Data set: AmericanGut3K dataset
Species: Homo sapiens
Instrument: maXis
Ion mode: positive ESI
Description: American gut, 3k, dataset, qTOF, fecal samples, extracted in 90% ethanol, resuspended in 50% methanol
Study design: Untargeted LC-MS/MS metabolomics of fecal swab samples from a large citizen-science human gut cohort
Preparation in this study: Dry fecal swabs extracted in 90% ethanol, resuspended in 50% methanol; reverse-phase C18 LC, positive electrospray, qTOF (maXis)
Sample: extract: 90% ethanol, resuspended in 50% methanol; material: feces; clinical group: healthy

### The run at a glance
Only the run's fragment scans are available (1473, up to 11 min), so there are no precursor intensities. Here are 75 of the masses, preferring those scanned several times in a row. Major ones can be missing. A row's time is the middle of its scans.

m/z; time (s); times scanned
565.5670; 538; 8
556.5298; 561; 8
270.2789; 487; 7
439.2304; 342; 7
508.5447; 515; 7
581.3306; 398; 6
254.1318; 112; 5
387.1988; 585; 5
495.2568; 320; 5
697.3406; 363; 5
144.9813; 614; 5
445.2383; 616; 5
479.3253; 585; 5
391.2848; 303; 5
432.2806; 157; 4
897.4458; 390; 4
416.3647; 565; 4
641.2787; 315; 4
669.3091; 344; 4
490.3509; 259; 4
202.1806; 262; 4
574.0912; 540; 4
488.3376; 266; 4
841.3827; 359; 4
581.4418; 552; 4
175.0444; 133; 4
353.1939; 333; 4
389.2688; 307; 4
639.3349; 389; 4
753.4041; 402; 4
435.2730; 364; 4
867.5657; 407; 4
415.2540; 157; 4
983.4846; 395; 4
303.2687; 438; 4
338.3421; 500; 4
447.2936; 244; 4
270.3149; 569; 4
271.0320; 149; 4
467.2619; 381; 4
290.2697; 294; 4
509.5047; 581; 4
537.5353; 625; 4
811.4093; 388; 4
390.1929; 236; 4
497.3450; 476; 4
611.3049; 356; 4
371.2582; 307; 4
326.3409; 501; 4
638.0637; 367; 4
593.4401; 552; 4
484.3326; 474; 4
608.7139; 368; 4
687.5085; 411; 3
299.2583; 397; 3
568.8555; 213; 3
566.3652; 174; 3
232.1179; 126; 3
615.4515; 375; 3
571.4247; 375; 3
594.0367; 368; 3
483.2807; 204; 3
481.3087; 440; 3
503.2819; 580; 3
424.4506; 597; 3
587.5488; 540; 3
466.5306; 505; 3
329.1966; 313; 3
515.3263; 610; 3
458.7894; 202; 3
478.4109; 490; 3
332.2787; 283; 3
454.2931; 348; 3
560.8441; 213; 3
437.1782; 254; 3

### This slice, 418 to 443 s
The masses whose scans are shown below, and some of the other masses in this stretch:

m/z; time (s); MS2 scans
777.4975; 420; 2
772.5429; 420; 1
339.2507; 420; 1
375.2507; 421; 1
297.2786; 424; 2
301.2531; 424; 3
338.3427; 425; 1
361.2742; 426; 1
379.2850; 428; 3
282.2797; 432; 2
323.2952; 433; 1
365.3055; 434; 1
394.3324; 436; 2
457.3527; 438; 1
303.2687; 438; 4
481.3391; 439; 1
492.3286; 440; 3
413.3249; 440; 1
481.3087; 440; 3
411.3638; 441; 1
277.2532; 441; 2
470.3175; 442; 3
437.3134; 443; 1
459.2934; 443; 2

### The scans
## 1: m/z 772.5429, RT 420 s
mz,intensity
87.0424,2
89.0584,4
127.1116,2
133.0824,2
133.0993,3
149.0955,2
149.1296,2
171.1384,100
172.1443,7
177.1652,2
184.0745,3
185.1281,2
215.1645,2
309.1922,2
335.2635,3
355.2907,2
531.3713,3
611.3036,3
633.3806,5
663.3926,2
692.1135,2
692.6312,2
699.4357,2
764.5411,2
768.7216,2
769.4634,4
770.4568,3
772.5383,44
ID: Tentatively CCCCCCCC(=O)OCCOCCOCCOCCOCCOCCOCCOCCOCCOCCOCCOC(=O)CCCCCCC or a related isomer (C38H74O14, [M+NH4]+). This scan alone may not settle the call. Confidence 0.52.
Chance of each structure for C38H74O14 [M+NH4]+: CCCCCCCC(=O)OCCOCCOCCOCCOCCOCCOCCOCCOCCOCCOCCOC(=O)CCCCCCC, p=0.23 | CCCCCCCCCC(=O)OCCOCCOCCOCCOCCOCCOCCOCCOCCOCCOCCOC(=O)CCCCC, p=0.19 | CCCCCCCC(=O)OCCOCCOCCOCCOCCOCCOCCOCCOCCOCCOCCOC(=O)C(CC)CCCC, p=0.11 | CCCCC(CC)C(=O)OCCOCCOCCOCCOCCOCCOCCOCCOCCOCCOCCOC(=O)C(CC)CCCC, p=0.04 | none of these, p=0.43
Peak formulas, by exact mass: m/z 772.5383 C38H78NO14+ precursor | m/z 171.1384 C10H19O2+

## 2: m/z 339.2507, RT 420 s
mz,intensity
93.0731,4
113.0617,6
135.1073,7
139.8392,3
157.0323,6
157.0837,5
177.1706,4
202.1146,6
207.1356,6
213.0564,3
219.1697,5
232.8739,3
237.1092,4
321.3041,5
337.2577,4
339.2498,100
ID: Best ion formula, uncertain: C18H36NaO4+. This scan alone may not settle the call.

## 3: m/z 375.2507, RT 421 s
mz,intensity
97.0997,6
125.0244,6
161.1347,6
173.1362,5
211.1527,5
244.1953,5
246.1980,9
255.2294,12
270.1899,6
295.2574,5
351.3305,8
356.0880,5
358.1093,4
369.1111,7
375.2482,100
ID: Best ion formula, uncertain: C21H36NaO4+. Another ion of the same compound would help confirm this.

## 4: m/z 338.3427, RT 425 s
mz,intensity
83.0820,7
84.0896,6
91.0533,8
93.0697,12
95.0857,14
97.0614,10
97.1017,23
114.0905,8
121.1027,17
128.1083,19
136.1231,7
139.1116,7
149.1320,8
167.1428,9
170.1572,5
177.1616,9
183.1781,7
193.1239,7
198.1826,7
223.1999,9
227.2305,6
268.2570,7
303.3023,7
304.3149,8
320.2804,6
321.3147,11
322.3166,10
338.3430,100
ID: A weak lead: FA 22:1 amide, C22H43NO, [M+H]+.

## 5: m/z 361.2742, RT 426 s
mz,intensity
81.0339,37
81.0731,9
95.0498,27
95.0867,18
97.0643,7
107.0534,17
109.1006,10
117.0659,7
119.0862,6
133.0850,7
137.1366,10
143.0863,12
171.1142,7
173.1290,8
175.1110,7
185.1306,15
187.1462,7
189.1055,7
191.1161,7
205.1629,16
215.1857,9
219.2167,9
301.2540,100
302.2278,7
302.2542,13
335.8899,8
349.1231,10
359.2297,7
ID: Composition C23H37O3+; not identified further. This scan alone may not settle the call.

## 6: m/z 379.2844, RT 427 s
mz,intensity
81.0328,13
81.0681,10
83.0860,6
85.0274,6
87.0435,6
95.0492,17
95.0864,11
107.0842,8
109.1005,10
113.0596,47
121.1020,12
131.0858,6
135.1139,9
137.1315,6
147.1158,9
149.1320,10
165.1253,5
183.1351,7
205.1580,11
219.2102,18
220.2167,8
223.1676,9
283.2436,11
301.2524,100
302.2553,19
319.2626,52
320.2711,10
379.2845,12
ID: Tentatively Persenone A, CCCCCC=CCC=CCCCCCC=CC(=O)CC(O)COC(C)=O or a related isomer (C23H38O4, [M+H]+). Confidence 0.51.
Peak formulas, by exact mass: m/z 379.2845 C23H39O4+ precursor | m/z 319.2626 C21H35O2+ (loss of C2H4O2) | m/z 301.2524 C21H33O+ (loss of C2H6O3) | m/z 223.1676 C14H23O2+ | m/z 219.2102 C16H27+ | m/z 205.1580 C14H21O+ | m/z 149.1320 C11H17+ | m/z 147.1158 C11H15+ | m/z 137.1315 C10H17+ | m/z 131.0858 C10H11+ | m/z 113.0596 C6H9O2+ | m/z 109.1005 C8H13+ | m/z 95.0864 C7H11+ | m/z 95.0492 C6H7O+ | m/z 87.0435 C4H7O2+ | m/z 85.0274 C4H5O2+ | m/z 83.0860 C6H11+ | m/z 81.0328 C5H5O+

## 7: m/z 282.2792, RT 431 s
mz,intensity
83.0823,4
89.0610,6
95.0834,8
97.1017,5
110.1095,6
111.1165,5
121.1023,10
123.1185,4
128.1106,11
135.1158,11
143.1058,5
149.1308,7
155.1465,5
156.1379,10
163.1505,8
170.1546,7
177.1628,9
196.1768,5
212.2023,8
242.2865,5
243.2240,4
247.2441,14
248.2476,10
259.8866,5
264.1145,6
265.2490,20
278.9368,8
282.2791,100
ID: Best ion formula, uncertain: C18H36NO+. This scan alone may not settle the call.

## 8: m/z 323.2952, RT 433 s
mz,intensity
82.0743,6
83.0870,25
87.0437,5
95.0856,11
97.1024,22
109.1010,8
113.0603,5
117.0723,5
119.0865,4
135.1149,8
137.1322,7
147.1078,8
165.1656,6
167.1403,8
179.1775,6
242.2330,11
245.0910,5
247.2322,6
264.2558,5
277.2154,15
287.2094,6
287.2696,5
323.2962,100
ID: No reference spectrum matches. Formula: undetermined. Small ions: 137.1322 C10H17+, 113.0603 C6H9O2+, 109.1010 C8H13+, 95.0856 C7H11+, 87.0437 C4H7O2+.

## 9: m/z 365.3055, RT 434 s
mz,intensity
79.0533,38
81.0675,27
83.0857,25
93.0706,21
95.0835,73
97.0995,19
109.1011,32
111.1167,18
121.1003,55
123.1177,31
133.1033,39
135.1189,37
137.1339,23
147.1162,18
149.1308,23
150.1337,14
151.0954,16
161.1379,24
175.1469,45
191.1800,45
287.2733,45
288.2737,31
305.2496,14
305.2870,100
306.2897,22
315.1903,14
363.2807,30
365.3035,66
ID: Composition C23H41O3+; not identified further.

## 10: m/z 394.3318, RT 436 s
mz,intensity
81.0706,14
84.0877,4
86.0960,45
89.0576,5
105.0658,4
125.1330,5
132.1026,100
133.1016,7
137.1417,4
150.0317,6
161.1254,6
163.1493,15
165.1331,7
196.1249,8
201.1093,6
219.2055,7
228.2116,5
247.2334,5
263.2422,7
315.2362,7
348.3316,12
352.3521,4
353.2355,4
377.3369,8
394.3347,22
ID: A weak lead: FA 18:2 amide of leucine, C24H43NO3, [M+H]+. This scan alone may not settle the call. Confidence 0.69.
Peak formulas, by exact mass: m/z 394.3347 C24H44NO3+ precursor | m/z 133.1016 C10H13+ | m/z 132.1026 C6H14NO2+ | m/z 125.1330 C9H17+ | m/z 86.0960 C5H12N+ | m/z 81.0706 C6H9+

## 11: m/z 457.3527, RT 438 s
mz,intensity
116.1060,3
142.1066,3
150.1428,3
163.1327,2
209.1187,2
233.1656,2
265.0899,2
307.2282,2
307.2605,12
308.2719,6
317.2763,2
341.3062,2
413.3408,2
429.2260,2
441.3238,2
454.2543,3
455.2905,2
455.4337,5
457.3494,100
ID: Composition C26H49O6+; not identified further. This scan alone may not settle the call.

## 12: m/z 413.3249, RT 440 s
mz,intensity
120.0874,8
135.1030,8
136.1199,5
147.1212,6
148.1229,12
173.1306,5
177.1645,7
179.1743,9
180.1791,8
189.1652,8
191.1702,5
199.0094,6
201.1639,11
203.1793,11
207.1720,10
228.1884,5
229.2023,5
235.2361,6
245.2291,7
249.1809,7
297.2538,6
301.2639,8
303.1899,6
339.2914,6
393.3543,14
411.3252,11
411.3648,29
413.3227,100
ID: Best ion formula, uncertain: C24H45O5+. This scan alone may not settle the call.

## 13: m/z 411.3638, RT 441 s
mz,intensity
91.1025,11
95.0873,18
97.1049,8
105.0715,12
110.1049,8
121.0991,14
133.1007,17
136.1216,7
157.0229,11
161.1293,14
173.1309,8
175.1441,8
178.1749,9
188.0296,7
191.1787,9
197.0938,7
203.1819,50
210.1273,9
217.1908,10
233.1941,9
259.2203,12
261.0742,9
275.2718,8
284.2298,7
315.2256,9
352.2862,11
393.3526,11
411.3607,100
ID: Composition C29H47O+; not identified further. This scan alone may not settle the call. Much of the strong signal is not assigned to this ion.

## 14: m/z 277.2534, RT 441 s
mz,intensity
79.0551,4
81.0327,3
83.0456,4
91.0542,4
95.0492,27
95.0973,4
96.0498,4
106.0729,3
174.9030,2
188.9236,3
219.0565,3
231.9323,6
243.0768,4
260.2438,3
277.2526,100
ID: Best ion formula, uncertain: C19H33O+. Confidence 0.68.
Peak formulas, by exact mass: m/z 277.2526 C19H33O+ precursor | m/z 95.0492 C6H7O+ | m/z 91.0542 C7H7+ | m/z 81.0327 C5H5O+

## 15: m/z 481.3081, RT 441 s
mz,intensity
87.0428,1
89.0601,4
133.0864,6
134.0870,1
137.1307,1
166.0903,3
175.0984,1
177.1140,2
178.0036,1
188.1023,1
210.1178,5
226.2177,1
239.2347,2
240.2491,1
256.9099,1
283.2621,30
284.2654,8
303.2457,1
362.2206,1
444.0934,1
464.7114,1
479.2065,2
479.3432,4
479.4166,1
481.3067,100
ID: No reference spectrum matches. Formula: undetermined. Small ions: 133.0864 C6H13O3+, 89.0601 C4H9O2+.

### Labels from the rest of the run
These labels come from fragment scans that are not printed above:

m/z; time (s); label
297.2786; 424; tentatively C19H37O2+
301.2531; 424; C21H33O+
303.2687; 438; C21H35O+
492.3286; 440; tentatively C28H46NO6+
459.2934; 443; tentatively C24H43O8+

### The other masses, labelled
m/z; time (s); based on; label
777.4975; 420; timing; probably [M+Na]+ of the molecule that gives 772.5429 (C38H74O14), usually a lab contaminant
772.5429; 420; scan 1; tentatively CCCCCCCC(=O)OCCOCCOCCOCCOCCOCCOCCOCCOCCOCCOCCOC(=O)CCCCCCC or an isomer, C38H74O14 [M+NH4]+, usually a lab contaminant
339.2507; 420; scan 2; tentatively C18H36NaO4+
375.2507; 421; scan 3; tentatively C21H36NaO4+
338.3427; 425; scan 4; tentatively FA 22:1 amide, C22H43NO [M+H]+, usually a lab contaminant
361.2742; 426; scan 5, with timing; probably [M+H-H2O]+ of the molecule that gives 379.2850 (tentatively Persenone A or an isomer)
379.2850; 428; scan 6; tentatively Persenone A or an isomer, C23H38O4 [M+H]+
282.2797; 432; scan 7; tentatively C18H36NO+
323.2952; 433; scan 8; unknown
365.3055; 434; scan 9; probably C23H41O3+
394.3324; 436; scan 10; tentatively FA 18:2 amide of leucine, C24H43NO3 [M+H]+
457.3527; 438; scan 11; probably C26H49O6+
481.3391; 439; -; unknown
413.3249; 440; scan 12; tentatively C24H45O5+
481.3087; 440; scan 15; unknown
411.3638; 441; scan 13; probably C29H47O+ (the spectrum may be mixed)
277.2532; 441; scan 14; tentatively C19H33O+
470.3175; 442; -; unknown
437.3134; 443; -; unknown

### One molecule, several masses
- At 420 s, 2 masses probably come from one molecule, tentatively CCCCCCCC(=O)OCCOCCOCCOCCOCCOCCOCCOCCOCCOCCOCCOC(=O)CCCCCCC or an isomer (C38H74O14), usually a lab contaminant: 772.5429 [M+NH4]+ and 777.4975 [M+Na]+.
- At 428 s, 2 masses probably come from one molecule, tentatively Persenone A or an isomer (C23H38O4): 379.2850 [M+H]+ and 361.2742 [M+H-H2O]+.